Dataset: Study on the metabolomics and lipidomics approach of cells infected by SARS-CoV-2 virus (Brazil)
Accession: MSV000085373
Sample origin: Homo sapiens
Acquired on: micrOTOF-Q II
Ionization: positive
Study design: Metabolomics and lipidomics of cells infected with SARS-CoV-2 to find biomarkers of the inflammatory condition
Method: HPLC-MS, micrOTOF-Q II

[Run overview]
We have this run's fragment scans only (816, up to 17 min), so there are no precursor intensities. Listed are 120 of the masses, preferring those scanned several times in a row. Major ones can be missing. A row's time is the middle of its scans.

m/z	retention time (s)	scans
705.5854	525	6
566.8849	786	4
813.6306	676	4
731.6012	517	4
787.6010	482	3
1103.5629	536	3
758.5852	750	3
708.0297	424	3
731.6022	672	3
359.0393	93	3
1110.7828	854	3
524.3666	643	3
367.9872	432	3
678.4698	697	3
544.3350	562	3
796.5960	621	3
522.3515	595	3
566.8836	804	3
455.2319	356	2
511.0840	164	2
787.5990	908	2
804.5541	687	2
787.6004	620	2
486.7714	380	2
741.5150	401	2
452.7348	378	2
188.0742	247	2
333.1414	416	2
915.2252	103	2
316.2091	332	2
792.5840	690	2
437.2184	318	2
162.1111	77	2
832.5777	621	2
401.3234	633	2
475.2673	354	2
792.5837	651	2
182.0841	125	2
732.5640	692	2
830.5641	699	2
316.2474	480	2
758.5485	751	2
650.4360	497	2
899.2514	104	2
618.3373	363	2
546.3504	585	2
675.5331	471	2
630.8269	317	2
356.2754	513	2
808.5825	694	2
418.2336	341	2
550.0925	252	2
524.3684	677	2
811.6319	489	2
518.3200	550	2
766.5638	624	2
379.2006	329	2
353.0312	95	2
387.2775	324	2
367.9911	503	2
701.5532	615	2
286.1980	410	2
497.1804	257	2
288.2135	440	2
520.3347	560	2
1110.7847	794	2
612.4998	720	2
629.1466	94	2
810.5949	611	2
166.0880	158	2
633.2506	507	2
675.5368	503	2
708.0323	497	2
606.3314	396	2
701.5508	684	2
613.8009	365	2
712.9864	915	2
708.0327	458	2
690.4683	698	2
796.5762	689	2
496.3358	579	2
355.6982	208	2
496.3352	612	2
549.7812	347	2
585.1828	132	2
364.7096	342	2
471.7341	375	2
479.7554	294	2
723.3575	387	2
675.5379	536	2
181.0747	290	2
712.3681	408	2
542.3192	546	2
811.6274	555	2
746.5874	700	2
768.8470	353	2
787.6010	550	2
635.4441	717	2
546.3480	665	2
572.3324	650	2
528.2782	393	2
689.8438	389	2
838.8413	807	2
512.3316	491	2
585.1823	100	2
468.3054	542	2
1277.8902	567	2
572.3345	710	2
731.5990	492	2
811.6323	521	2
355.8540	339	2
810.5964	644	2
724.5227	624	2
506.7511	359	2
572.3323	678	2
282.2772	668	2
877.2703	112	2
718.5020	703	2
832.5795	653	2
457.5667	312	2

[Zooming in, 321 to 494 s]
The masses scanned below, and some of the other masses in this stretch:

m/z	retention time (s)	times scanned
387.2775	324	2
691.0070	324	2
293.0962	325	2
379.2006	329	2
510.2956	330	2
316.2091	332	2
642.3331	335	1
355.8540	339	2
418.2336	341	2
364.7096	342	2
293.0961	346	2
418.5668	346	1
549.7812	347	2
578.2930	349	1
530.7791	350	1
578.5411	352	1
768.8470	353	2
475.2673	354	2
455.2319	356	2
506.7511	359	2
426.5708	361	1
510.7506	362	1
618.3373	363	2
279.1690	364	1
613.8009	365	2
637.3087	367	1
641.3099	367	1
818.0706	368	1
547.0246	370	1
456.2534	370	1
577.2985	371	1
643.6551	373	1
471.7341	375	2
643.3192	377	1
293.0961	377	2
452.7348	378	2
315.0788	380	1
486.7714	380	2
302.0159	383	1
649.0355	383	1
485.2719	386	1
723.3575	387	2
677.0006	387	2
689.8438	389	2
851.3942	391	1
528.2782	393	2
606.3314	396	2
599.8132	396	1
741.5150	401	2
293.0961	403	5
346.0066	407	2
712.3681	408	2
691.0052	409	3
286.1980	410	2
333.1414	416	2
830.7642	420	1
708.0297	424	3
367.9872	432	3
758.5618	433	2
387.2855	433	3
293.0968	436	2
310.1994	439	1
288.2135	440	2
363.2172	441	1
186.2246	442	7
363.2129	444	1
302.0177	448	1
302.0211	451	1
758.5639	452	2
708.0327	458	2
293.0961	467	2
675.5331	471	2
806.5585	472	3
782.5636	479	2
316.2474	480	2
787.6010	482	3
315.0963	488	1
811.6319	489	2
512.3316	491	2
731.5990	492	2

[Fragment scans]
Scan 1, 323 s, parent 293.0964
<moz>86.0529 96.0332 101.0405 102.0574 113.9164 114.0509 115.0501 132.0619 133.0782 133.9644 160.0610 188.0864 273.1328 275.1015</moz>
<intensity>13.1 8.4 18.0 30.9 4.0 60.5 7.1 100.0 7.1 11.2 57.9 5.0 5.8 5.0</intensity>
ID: Composition C10H17N2O8+; not identified further. A better scan would help confirm this.

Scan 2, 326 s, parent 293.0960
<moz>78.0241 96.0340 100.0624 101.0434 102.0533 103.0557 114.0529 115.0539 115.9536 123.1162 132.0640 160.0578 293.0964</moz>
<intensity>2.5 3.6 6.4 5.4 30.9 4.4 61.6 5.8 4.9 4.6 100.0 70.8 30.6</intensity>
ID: Best structure, with high confidence: EDTA, O=C(O)CN(CCN(CC(=O)O)CC(=O)O)CC(=O)O (C10H16N2O8, [M+H]+).

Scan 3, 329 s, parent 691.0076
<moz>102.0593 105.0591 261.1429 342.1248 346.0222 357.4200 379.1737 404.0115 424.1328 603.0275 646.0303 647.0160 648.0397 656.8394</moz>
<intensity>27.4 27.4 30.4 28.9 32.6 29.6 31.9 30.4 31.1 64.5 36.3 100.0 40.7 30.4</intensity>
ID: Losses from the precursor: CO2 to 647.0160.

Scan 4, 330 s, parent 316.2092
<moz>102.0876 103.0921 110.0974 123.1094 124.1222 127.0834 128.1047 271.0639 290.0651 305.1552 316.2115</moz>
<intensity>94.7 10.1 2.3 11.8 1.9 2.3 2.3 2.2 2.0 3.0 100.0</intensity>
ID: Tentative composition C16H30NO5+. A better scan would help confirm this.

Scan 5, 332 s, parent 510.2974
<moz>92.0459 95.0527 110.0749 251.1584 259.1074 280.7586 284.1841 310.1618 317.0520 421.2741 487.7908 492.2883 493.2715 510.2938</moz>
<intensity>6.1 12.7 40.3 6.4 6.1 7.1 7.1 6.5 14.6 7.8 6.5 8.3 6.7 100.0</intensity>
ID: Losses from the precursor: NH3 to 493.2715, H2O to 492.2883.

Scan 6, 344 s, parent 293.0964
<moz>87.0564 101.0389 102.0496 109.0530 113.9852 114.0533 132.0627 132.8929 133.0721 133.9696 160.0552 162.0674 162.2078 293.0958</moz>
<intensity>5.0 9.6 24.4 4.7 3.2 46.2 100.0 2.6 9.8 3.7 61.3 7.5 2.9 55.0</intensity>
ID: Composition C10H17N2O8+; not identified further. A better scan would help confirm this.

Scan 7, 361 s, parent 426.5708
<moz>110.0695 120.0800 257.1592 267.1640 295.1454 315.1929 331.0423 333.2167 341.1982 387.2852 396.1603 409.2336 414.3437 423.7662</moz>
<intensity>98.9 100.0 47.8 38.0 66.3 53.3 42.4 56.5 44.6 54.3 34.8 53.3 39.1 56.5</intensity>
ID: Low-mass fragments fit 120.0800 C8H10N+. Commonly read as 120.0800 (phenylalanine immonium), though other structures fit.

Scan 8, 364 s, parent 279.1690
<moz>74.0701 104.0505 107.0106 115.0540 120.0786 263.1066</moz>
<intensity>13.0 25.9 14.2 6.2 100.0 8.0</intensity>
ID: Ranked ion formulas (unconfirmed): C15H23N2O3+, score 0.14. Low-mass fragments fit 115.0540 C9H7+, 74.0701 C2H8N3+.

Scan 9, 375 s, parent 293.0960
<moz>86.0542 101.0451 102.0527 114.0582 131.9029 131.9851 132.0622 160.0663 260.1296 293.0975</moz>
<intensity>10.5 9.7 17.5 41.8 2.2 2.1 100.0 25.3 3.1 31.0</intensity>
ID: Tentative composition C10H17N2O8+. A better scan would help confirm this.

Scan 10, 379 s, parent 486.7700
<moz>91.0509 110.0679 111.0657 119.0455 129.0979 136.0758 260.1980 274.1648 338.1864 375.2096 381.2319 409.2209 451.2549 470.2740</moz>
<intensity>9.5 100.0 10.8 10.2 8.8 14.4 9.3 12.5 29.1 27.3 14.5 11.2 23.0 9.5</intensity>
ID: Low-mass fragments fit 136.0758 C8H10NO+.

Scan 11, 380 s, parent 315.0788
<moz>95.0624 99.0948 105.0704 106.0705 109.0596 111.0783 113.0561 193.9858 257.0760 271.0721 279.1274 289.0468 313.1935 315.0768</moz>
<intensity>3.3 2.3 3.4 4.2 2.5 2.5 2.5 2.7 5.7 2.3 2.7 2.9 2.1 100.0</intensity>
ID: [M+Na]+ of C10H16N2O8, probably EDTA, O=C(O)CN(CCN(CC(=O)O)CC(=O)O)CC(=O)O.

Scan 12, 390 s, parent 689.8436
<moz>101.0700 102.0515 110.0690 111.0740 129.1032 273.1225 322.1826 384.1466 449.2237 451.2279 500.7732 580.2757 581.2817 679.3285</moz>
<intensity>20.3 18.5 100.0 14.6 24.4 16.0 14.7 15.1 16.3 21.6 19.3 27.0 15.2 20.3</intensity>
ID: Low-mass fragments fit 101.0700 C4H9N2O+.

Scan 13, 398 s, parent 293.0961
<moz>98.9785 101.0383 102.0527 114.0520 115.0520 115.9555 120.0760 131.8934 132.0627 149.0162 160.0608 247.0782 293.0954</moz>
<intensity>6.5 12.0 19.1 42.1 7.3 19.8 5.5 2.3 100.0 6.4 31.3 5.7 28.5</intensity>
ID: Composition C10H17N2O8+; not identified further. A better scan would help confirm this.

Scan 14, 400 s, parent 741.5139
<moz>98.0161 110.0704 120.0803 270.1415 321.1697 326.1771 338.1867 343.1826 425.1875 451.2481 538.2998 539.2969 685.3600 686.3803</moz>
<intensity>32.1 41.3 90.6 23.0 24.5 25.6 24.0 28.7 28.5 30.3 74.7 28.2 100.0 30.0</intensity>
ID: Low-mass fragments fit 120.0803 C8H10N+. Commonly read as 120.0803 (phenylalanine immonium), though other structures fit.

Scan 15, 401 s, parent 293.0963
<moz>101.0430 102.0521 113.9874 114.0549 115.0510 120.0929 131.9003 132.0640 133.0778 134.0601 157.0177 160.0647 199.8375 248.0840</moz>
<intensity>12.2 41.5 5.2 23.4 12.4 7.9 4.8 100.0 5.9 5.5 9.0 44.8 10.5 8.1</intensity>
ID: [M+H]+ of C10H16N2O8, probably EDTA, O=C(O)CN(CCN(CC(=O)O)CC(=O)O)CC(=O)O. A better scan would help confirm this.
Structure candidates for C10H16N2O8 [M+H]+, most likely first: EDTA, O=C(O)CN(CCN(CC(=O)O)CC(=O)O)CC(=O)O, p=0.77; other, p=0.23
Peak formulas, by exact mass: 134.0601 = C8H8NO+; 132.0640 = C5H10NO3+; 114.0549 = C5H8NO2+

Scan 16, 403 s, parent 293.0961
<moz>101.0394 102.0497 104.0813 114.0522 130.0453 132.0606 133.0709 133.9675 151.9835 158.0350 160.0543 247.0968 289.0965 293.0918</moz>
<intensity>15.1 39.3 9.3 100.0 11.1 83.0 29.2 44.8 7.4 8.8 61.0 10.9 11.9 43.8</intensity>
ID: Composition C10H17N2O8+; not identified further. A better scan would help confirm this. Much of the strong signal is not assigned to this ion.

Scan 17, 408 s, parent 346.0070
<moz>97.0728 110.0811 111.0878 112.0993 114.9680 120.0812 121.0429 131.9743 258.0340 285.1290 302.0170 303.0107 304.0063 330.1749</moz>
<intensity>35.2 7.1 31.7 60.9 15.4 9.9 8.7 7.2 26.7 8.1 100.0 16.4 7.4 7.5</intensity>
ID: Losses from the precursor: CO2 to 302.0170. Low-mass fragments fit 120.0812 C8H10N+.

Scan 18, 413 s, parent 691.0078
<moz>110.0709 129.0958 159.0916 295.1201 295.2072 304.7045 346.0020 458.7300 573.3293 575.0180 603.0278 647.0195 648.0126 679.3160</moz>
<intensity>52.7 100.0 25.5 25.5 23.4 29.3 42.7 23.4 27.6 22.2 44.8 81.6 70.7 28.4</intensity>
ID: Losses from the precursor: CO2 to 647.0195.

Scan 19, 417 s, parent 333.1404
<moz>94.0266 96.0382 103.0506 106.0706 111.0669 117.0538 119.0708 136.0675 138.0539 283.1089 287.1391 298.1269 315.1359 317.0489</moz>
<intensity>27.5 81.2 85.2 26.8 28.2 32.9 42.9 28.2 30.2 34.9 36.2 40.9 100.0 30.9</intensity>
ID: Low-mass fragments fit 117.0538 C5H9O3+.

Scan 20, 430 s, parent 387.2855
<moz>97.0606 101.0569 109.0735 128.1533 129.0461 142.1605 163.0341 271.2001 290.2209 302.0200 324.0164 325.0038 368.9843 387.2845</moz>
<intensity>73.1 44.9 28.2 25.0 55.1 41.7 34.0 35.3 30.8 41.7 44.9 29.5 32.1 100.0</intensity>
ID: Tentative composition C25H39O3+. Much of the strong signal is not assigned to this ion.

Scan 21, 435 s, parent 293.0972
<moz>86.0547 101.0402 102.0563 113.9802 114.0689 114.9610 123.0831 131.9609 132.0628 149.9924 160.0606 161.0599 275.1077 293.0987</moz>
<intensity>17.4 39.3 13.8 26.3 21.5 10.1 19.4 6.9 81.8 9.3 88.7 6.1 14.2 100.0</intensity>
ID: [M+H]+ of C10H16N2O8; best candidate, uncertain: EDTA, O=C(O)CN(CCN(CC(=O)O)CC(=O)O)CC(=O)O.

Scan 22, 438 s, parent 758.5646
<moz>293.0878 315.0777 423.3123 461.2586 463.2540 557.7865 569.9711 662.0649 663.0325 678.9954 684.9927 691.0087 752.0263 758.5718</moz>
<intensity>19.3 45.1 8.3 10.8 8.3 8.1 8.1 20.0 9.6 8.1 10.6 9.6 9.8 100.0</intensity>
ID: Tentative composition C42H81NO8P+. A better scan would help confirm this.

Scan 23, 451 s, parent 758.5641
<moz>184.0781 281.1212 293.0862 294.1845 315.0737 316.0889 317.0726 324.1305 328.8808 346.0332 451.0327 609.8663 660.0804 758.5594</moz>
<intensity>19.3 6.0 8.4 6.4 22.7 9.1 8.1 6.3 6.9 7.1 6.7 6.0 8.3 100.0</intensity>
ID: Tentative composition C42H81NO8P+.

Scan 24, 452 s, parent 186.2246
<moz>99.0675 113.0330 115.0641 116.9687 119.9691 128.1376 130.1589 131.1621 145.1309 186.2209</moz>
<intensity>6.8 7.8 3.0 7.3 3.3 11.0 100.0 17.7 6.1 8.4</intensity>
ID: Unassigned.

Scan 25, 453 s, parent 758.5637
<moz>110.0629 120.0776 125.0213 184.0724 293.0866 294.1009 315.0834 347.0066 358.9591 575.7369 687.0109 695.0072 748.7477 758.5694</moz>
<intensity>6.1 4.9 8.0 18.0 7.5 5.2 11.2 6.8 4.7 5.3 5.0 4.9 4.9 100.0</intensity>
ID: [M+H]+ of PC 34:2, C42H80NO8P (rule-based lipid annotation). Only the total of carbons and double bonds is known.
Peak formulas, by exact mass: 758.5694 = C42H81NO8P+ (precursor); 184.0724 = C5H15NO4P+

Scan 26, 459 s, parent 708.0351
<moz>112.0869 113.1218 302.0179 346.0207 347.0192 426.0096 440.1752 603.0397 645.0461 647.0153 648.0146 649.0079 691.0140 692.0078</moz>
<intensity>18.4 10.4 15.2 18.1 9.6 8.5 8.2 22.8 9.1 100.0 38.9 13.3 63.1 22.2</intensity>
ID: Losses from the precursor: NH3 to 691.0140, C2H4O2 to 648.0146.

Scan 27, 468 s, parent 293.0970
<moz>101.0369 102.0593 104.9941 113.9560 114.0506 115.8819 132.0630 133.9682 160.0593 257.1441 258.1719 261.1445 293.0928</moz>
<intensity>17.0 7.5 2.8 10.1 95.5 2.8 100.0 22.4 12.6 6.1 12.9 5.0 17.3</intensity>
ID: Likely formula C10H16N2O8 ([M+H]+, ion C10H17N2O8+).

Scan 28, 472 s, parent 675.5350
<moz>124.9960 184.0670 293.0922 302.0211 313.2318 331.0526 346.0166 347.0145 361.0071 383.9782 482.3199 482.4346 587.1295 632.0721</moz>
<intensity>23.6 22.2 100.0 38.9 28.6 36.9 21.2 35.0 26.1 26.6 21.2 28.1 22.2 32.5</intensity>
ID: Tentative composition C37H76N2O6P+. A better scan would help confirm this.

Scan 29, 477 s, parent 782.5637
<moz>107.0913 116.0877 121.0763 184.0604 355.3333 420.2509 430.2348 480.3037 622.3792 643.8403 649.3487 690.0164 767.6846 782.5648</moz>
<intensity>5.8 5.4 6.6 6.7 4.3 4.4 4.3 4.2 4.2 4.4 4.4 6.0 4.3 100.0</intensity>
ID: Tentative composition C44H81NO8P+. A better scan would help confirm this.

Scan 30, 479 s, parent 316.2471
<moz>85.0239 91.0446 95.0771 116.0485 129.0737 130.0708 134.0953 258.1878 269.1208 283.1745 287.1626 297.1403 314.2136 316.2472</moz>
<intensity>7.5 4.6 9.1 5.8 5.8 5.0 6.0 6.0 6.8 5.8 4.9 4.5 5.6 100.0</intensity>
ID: Low-mass fragments fit 116.0485 C8H6N+.

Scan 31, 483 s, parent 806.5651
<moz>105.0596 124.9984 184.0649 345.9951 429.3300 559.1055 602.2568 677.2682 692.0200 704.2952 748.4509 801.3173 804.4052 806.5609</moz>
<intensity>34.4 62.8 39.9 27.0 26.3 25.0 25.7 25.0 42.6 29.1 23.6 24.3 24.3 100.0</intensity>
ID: Tentative composition C46H81NO8P+. A better scan would help confirm this. Much of the strong signal is not assigned to this ion.

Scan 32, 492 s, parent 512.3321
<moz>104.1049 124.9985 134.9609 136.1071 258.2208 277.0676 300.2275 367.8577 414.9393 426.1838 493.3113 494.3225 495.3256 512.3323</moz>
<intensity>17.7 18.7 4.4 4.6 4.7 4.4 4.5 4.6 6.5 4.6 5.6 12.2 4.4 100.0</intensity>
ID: Tentative composition C24H51NO8P+.

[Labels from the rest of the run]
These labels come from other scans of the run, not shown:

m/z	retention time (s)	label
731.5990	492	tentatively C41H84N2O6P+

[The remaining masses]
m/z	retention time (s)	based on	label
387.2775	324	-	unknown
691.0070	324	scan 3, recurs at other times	unknown (perhaps background, or a peak's tail)
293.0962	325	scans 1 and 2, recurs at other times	likely EDTA, C10H16N2O8 [M+H]+, usually a lab contaminant (perhaps background, or a peak's tail)
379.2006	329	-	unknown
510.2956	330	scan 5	unknown
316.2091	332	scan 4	tentatively C16H30NO5+
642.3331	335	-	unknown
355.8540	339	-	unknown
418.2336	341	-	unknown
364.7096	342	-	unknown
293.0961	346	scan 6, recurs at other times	probably C10H17N2O8+ (perhaps background, or a peak's tail)
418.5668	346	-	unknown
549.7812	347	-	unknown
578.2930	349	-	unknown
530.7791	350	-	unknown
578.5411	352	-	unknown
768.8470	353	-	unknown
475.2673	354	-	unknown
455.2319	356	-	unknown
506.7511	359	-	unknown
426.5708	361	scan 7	unknown
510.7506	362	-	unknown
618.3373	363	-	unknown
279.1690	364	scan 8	unknown
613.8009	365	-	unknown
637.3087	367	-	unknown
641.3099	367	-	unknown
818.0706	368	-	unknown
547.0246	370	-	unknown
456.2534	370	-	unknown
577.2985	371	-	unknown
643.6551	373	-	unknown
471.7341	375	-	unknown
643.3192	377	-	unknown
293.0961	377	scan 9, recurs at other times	tentatively C10H17N2O8+ (perhaps background, or a peak's tail)
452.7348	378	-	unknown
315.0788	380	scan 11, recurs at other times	likely EDTA, C10H16N2O8 [M+Na]+, usually a lab contaminant (perhaps background, or a peak's tail)
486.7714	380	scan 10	unknown
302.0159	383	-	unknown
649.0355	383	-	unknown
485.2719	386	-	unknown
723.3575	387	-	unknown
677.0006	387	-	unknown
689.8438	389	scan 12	unknown
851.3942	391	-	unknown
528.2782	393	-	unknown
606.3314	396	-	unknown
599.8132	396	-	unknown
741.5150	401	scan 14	unknown
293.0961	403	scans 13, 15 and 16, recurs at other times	likely EDTA, C10H16N2O8 [M+H]+, usually a lab contaminant (perhaps background, or a peak's tail)
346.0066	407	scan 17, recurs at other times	unknown (perhaps background, or a peak's tail)
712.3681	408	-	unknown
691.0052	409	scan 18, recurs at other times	unknown (perhaps background, or a peak's tail)
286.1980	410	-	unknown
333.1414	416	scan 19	unknown
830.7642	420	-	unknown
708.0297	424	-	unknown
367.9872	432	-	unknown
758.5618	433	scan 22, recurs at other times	tentatively C42H81NO8P+ (perhaps background, or a peak's tail)
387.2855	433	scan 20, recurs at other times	tentatively C25H39O3+ (the spectrum may be mixed) (perhaps background, or a peak's tail)
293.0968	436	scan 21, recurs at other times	tentatively EDTA, C10H16N2O8 [M+H]+, usually a lab contaminant (perhaps background, or a peak's tail)
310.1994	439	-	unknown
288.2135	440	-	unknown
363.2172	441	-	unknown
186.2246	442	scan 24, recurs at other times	unknown (perhaps background, or a peak's tail)
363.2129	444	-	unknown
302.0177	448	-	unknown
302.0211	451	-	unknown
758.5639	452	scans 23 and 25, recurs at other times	PC 34:2, C42H80NO8P [M+H]+ (perhaps background, or a peak's tail)
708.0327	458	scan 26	unknown
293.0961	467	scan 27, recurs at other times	probably C10H16N2O8 [M+H]+ (perhaps background, or a peak's tail)
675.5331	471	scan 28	tentatively C37H76N2O6P+
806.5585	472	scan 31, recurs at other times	tentatively C46H81NO8P+ (the spectrum may be mixed) (perhaps background, or a peak's tail)
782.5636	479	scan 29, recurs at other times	tentatively C44H81NO8P+ (perhaps background, or a peak's tail)
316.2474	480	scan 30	unknown
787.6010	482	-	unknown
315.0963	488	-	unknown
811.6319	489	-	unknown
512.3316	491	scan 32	tentatively C24H51NO8P+